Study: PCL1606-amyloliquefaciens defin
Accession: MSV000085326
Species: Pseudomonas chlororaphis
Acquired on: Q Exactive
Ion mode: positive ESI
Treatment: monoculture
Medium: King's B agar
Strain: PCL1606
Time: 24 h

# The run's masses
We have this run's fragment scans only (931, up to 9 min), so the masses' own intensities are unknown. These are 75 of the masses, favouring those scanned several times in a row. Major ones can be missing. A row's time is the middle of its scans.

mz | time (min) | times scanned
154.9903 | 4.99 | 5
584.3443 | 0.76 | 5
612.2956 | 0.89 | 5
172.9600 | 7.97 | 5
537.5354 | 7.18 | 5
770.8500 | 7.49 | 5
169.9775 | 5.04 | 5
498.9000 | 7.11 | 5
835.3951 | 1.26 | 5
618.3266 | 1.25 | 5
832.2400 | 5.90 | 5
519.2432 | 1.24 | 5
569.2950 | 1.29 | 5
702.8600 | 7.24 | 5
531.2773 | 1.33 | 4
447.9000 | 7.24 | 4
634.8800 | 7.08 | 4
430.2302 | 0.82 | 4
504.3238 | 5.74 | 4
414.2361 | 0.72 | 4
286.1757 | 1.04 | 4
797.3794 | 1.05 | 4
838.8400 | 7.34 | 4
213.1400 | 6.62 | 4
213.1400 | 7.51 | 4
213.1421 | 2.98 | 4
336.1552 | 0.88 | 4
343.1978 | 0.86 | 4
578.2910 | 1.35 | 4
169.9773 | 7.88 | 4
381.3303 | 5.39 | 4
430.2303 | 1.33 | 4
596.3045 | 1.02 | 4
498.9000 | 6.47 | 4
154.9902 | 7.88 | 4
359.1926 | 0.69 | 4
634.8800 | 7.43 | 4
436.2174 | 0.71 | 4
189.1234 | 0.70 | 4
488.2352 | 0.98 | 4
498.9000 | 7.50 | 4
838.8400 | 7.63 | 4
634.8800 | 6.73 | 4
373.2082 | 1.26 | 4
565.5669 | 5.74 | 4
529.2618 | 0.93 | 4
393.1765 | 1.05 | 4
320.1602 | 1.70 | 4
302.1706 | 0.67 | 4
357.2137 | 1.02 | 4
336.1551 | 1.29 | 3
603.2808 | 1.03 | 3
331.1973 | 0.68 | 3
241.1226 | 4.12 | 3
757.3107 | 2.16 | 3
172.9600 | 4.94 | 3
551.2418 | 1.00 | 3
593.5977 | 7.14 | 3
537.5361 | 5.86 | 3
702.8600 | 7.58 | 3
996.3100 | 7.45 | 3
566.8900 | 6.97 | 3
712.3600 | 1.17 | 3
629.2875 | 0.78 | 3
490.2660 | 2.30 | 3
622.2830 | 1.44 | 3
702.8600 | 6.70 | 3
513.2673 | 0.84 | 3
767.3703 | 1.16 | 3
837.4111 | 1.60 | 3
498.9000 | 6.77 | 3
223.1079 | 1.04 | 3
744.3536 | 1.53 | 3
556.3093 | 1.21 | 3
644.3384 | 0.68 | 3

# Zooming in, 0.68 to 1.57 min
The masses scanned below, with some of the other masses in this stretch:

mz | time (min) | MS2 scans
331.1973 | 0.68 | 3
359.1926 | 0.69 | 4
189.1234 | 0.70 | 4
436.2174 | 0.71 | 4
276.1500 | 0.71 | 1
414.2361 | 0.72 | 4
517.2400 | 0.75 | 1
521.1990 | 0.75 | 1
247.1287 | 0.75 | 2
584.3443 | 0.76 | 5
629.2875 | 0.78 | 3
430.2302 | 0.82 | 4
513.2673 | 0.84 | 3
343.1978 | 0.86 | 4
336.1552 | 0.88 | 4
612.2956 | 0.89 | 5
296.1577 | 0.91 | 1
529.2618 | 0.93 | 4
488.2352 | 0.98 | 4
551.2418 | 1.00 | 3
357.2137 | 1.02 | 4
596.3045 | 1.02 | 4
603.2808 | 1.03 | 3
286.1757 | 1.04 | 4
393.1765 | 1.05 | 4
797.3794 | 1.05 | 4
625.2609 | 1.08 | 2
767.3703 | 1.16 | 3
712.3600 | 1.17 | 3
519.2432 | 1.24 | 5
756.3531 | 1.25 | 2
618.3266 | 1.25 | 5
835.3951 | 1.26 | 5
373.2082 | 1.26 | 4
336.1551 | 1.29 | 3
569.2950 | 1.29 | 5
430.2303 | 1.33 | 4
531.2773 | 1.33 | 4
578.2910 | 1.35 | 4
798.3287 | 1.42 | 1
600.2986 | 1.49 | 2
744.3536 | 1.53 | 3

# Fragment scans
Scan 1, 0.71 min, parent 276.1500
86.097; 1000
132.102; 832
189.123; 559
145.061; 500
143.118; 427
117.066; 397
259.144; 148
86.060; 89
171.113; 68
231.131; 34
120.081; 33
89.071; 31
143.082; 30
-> Low-mass fragments fit 117.066 C4H9N2O2+, 86.097 C5H12N+. Possible markers: 86.097 (leucine or isoleucine immonium).

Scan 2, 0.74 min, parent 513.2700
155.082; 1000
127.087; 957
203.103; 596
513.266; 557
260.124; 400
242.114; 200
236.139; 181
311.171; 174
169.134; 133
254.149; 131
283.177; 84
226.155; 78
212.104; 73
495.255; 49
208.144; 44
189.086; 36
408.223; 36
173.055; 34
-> [M+H]+ of C22H36N6O8; probably CC(C)C(NC(=O)C1CCCN1C(=O)CN)C(=O)NCC(=O)N1CCCC1C(=O)NC(CO)C(=O)O or a near isomer. Class: Polypeptides.
Annotated peaks:
- 127.087: C6H11N2O+
- 155.082: C7H11N2O2+
- 169.134: C9H17N2O+
- 203.103: C8H15N2O4+
- 208.144: C11H18N3O+
- 212.104: C9H14N3O3+
- 226.155: C11H20N3O2+
- 236.139: C12H18N3O2+
- 242.114: C10H16N3O4+
- 254.149: C12H20N3O3+
- 260.124: C10H18N3O5+
- 495.255: C22H35N6O7+ (loss of H2O)
- 513.266: C22H37N6O8+ precursor

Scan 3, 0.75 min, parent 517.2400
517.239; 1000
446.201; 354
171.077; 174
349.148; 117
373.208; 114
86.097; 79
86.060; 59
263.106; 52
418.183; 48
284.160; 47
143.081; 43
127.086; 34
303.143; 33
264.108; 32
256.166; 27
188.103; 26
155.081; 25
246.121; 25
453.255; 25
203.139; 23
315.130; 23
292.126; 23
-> Best ion formula, uncertain: C22H34N6NaO7+. This ion alone may not settle the call.
Annotated peaks:
- 86.060: C4H8NO+
- 86.097: C5H12N+
- 127.086: C6H11N2O+
- 143.081: C6H11N2O2+
- 155.081: C7H11N2O2+
- 171.077: C7H11N2O3+
- 188.103: C7H14N3O3+
- 203.139: C9H19N2O3+
- 256.166: C12H22N3O3+
- 284.160: C13H22N3O4+
- 517.239: C22H34N6NaO7+ precursor

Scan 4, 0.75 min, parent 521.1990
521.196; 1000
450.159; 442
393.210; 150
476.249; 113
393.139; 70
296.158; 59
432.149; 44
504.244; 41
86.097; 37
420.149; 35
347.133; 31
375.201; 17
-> Likely formula C20H30N6O9 ([M+Na]+, ion C20H30N6NaO9+).
Annotated peaks:
- 86.097: C5H12N+
- 420.149: C16H23N5NaO7+
- 432.149: C17H23N5NaO7+ (loss of C3H7NO2)
- 450.159: C17H25N5NaO8+ (loss of C3H5NO)
- 521.196: C20H30N6NaO9+ precursor

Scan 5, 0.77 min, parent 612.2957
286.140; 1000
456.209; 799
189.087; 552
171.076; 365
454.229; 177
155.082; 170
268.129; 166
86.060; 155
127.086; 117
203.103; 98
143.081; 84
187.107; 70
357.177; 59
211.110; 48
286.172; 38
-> Best ion formula, uncertain: C26H42N7O10+. A better scan would help confirm this.
Annotated peaks:
- 86.060: C4H8NO+
- 127.086: C6H11N2O+
- 143.081: C6H11N2O2+
- 155.082: C7H11N2O2+
- 171.076: C7H11N2O3+
- 187.107: C8H15N2O3+
- 189.087: C7H13N2O4+
- 203.103: C8H15N2O4+
- 268.129: C12H18N3O4+
- 454.229: C20H32N5O7+
- 456.209: C19H30N5O8+

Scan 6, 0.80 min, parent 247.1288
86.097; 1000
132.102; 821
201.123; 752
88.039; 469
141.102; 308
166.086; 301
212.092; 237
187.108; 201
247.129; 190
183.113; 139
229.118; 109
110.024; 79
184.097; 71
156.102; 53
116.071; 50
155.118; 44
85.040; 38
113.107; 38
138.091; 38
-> Likely formula C10H18N2O5 ([M+H]+, ion C10H19N2O5+). Class: Carboxylic acids and derivatives.
Annotated peaks:
- 86.097: C5H12N+
- 88.039: C3H6NO2+
- 110.024: C5H4NO2+
- 116.071: C5H10NO2+
- 132.102: C6H14NO2+
- 141.102: C7H13N2O+
- 155.118: C8H15N2O+ (loss of C2H4O4)
- 156.102: C8H14NO2+ (loss of C2H5NO3)
- 166.086: C9H12NO2+
- 183.113: C9H15N2O2+ (loss of CH2O2 + H2O)
- 184.097: C9H14NO3+ (loss of CH5NO2)
- 187.108: C8H15N2O3+ (loss of C2H4O2)
- 201.123: C9H17N2O3+ (loss of CH2O2)
- 212.092: C10H14NO4+ (loss of H2O + NH3)
- 229.118: C10H17N2O4+ (loss of H2O)
- 247.129: C10H19N2O5+ precursor

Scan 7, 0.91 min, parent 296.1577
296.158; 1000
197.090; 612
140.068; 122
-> Likely formula C12H23N3O4 ([M+Na]+, ion C12H23N3NaO4+).
Ranked candidates for C12H23N3O4 [M+Na]+:
- Gly-Val-Val, CC(C)C(NC(=O)C(NC(=O)CN)C(C)C)C(=O)O, p=0.49
- other, p=0.51
Annotated peaks:
- 140.068: C5H11NNaO2+
- 197.090: C7H14N2NaO3+ (loss of C5H9NO)
- 296.158: C12H23N3NaO4+ precursor

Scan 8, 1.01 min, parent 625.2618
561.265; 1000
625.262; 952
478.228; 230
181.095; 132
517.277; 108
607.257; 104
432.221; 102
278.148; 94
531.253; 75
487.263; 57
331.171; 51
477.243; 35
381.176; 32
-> Best ion formula, uncertain: C25H42N6NaO9S+. This ion alone may not settle the call.
Annotated peaks:
- 181.095: C7H14N2NaO2+
- 625.262: C25H42N6NaO9S+ precursor

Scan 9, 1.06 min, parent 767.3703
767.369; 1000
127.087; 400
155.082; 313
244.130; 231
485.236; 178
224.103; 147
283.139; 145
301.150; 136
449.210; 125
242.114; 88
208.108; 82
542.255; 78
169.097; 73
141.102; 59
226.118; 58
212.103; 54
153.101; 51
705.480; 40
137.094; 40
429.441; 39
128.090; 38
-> Best ion formula, uncertain: C32H51N10O12+.
Ranked candidates for C32H50N10O12 [M+H]+:
- CC(NC(=O)C1CCCN1C(=O)CN)C(=O)NCC(=O)N1CCCC1C(=O)NC(CO)C(=O)NCC(=O)N1CCCC1C(=O)NC(C)C(=O)NCC(=O)O (in silico), p=0.12
- other, p=0.88
Annotated peaks:
- 127.087: C6H11N2O+
- 137.094: C7H11N3+•
- 141.102: C7H13N2O+
- 155.082: C7H11N2O2+
- 169.097: C8H13N2O2+
- 208.108: C10H14N3O2+
- 212.103: C9H14N3O3+
- 224.103: C10H14N3O3+
- 226.118: C10H16N3O3+
- 767.369: C32H51N10O12+ precursor

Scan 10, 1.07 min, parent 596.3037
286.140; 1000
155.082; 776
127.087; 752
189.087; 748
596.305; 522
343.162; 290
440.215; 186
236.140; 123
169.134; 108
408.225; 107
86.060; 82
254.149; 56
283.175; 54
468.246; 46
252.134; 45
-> Likely formula C26H41N7O9 ([M+H]+, ion C26H42N7O9+).
Ranked candidates for C26H41N7O9 [M+H]+:
- CC(C)C(NC(=O)C1CCCN1C(=O)CN)C(=O)NCC(=O)N1CCCC1C(=O)N1CC(O)CC1C(=O)NCC(=O)O (in silico), p=0.13
- other, p=0.87
Annotated peaks:
- 86.060: C4H8NO+
- 127.087: C6H11N2O+
- 155.082: C7H11N2O2+
- 169.134: C9H17N2O+
- 189.087: C7H13N2O4+
- 236.140: C12H18N3O2+
- 252.134: C12H18N3O3+
- 254.149: C12H20N3O3+
- 286.140: C12H20N3O5+
- 343.162: C14H23N4O6+
- 440.215: C19H30N5O7+
- 468.246: C21H34N5O7+
- 596.305: C26H42N7O9+ precursor

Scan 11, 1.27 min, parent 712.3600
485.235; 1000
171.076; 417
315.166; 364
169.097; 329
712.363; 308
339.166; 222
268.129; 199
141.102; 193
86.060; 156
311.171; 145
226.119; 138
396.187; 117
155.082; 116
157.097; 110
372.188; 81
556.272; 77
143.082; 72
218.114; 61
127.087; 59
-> Low-mass fragments fit 171.076 C7H11N2O3+, 157.097 C7H13N2O2+, 143.082 C6H11N2O2+, 86.060 C4H8NO+.

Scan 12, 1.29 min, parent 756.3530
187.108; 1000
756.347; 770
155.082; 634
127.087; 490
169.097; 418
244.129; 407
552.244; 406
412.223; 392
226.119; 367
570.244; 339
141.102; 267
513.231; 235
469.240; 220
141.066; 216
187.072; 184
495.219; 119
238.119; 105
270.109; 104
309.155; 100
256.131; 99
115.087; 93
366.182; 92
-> Low-mass fragments fit 141.066 C6H9N2O2+, 115.087 C5H11N2O+.

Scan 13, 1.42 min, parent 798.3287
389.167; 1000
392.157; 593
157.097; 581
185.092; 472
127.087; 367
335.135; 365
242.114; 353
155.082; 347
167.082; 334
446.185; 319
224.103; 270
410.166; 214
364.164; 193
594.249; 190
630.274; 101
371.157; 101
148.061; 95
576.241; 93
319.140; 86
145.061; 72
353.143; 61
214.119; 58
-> Low-mass fragments fit 157.097 C7H13N2O2+, 145.061 C5H9N2O3+, 127.087 C6H11N2O+.

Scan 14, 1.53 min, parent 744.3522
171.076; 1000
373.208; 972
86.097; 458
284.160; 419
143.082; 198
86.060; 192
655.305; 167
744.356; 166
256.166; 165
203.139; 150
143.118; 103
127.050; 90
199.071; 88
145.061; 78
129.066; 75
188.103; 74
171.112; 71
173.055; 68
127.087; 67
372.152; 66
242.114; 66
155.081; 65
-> Best ion formula, uncertain: C30H50N9O13+.
Annotated peaks:
- 86.060: C4H8NO+
- 86.097: C5H12N+
- 127.050: C5H7N2O2+
- 127.087: C6H11N2O+
- 129.066: C5H9N2O2+
- 143.082: C6H11N2O2+
- 143.118: C7H15N2O+
- 145.061: C5H9N2O3+
- 155.081: C7H11N2O2+
- 171.076: C7H11N2O3+
- 171.112: C8H15N2O2+
- 173.055: C6H9N2O4+
- 188.103: C7H14N3O3+
- 199.071: C8H11N2O4+
- 203.139: C9H19N2O3+
- 256.166: C12H22N3O3+
- 284.160: C13H22N3O4+
- 655.305: C27H43N8O11+ (loss of C3H7NO2)
- 744.356: C30H50N9O13+ precursor

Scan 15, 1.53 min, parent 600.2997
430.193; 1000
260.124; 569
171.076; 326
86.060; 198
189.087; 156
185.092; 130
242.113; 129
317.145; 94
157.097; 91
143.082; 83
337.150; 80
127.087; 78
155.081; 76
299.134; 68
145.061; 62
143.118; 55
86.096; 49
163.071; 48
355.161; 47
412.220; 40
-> Likely formula C25H41N7O10 ([M+H]+, ion C25H42N7O10+).
Annotated peaks:
- 86.060: C4H8NO+
- 86.096: C5H12N+
- 127.087: C6H11N2O+
- 143.082: C6H11N2O2+
- 143.118: C7H15N2O+
- 145.061: C5H9N2O3+
- 155.081: C7H11N2O2+
- 157.097: C7H13N2O2+
- 163.071: C5H11N2O4+
- 171.076: C7H11N2O3+
- 185.092: C8H13N2O3+
- 189.087: C7H13N2O4+
- 242.113: C10H16N3O4+
- 260.124: C10H18N3O5+
- 430.193: C17H28N5O8+

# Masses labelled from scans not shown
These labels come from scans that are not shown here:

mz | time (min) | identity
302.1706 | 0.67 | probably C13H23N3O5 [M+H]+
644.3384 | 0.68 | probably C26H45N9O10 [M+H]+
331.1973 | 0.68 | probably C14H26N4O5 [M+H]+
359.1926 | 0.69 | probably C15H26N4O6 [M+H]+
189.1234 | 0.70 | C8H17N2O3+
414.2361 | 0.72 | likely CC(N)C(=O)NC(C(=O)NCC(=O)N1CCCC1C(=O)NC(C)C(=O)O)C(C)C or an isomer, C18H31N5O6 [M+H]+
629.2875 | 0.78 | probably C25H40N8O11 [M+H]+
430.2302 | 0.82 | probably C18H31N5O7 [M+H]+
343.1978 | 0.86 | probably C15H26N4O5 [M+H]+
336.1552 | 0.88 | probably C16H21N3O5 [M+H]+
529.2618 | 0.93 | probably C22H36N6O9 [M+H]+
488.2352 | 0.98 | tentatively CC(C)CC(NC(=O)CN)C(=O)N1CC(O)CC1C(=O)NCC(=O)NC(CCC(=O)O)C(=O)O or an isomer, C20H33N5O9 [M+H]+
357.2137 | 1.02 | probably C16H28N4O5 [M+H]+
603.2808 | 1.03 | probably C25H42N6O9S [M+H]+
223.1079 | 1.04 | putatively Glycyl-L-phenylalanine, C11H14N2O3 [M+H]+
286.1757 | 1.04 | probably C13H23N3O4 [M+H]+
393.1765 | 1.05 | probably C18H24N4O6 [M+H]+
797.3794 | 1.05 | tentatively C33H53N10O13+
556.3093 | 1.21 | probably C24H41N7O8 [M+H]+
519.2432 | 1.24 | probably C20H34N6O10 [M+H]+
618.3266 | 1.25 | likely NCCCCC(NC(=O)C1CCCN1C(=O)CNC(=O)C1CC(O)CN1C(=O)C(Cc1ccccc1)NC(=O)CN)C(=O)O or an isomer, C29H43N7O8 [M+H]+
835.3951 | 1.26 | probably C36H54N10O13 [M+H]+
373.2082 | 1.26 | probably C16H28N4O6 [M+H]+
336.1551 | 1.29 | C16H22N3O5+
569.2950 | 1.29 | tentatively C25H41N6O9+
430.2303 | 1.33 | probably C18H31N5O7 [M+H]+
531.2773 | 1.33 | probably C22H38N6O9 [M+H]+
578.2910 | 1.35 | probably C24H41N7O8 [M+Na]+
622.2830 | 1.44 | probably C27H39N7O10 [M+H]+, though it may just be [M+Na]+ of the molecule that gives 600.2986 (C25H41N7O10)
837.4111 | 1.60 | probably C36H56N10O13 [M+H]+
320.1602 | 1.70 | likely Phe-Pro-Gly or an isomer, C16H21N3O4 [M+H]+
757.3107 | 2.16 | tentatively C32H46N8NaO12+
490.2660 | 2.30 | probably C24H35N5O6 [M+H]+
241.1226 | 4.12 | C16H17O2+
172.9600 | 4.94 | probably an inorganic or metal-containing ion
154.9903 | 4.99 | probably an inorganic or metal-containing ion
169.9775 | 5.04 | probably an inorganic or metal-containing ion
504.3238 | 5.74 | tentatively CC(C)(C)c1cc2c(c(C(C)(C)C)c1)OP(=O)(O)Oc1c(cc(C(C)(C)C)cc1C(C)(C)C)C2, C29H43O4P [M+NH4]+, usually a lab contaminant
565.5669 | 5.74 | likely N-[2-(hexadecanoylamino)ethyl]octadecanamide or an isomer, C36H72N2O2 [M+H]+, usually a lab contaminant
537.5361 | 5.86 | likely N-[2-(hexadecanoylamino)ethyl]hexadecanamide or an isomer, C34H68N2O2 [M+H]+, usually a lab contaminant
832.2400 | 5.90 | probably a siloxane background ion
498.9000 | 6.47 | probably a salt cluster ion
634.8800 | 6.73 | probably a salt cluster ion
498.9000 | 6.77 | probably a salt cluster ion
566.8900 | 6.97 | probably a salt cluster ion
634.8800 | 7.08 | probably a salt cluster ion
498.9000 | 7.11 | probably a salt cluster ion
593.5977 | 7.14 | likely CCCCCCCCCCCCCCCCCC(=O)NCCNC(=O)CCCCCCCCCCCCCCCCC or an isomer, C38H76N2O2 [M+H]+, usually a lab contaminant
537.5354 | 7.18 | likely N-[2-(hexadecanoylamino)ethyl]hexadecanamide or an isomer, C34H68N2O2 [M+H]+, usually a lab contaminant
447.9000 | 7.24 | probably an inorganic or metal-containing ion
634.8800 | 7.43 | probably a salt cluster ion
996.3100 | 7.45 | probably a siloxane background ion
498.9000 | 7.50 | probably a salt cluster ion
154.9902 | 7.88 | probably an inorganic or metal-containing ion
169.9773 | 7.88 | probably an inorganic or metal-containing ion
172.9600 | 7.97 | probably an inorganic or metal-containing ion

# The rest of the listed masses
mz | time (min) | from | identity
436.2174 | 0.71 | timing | probably [M+Na]+ of the molecule that gives 414.2361 (C18H31N5O6)
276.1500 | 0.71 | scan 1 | unknown
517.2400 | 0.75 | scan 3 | tentatively C22H34N6NaO7+
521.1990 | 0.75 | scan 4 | probably C20H30N6O9 [M+Na]+
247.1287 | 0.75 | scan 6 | probably C10H18N2O5 [M+H]+
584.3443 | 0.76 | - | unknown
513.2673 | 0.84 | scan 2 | likely CC(C)C(NC(=O)C1CCCN1C(=O)CN)C(=O)NCC(=O)N1CCCC1C(=O)NC(CO)C(=O)O or an isomer, C22H36N6O8 [M+H]+
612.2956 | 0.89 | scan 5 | tentatively C26H42N7O10+
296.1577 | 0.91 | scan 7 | probably C12H23N3O4 [M+Na]+
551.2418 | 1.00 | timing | probably [M+Na]+ of the molecule that gives 529.2618 (C22H36N6O9)
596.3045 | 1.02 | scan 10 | probably C26H41N7O9 [M+H]+
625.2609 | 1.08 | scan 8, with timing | probably [M+Na]+ of the molecule that gives 603.2808 (C25H42N6O9S)
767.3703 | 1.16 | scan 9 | tentatively C32H51N10O12+
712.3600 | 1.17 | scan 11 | unknown
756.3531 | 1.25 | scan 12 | unknown
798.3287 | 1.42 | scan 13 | unknown
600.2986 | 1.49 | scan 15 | probably C25H41N7O10 [M+H]+
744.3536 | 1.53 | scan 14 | tentatively C30H50N9O13+
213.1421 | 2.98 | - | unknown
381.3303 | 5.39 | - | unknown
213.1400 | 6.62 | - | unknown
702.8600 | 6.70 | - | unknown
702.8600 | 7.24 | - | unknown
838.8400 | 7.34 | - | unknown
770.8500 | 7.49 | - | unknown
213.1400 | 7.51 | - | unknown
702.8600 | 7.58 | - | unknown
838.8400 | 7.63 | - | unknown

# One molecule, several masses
- At 0.72 min, 2 masses probably come from one molecule, likely CC(N)C(=O)NC(C(=O)NCC(=O)N1CCCC1C(=O)NC(C)C(=O)O)C(C)C or an isomer (C18H31N5O6): 414.2361 [M+H]+ and 436.2174 [M+Na]+.
- At 0.93 min, 2 masses probably come from one molecule, C22H36N6O9: 529.2618 [M+H]+ and 551.2418 [M+Na]+.
- At 1.03 min, 2 masses probably come from one molecule, C25H42N6O9S: 603.2808 [M+H]+ and 625.2609 [M+Na]+.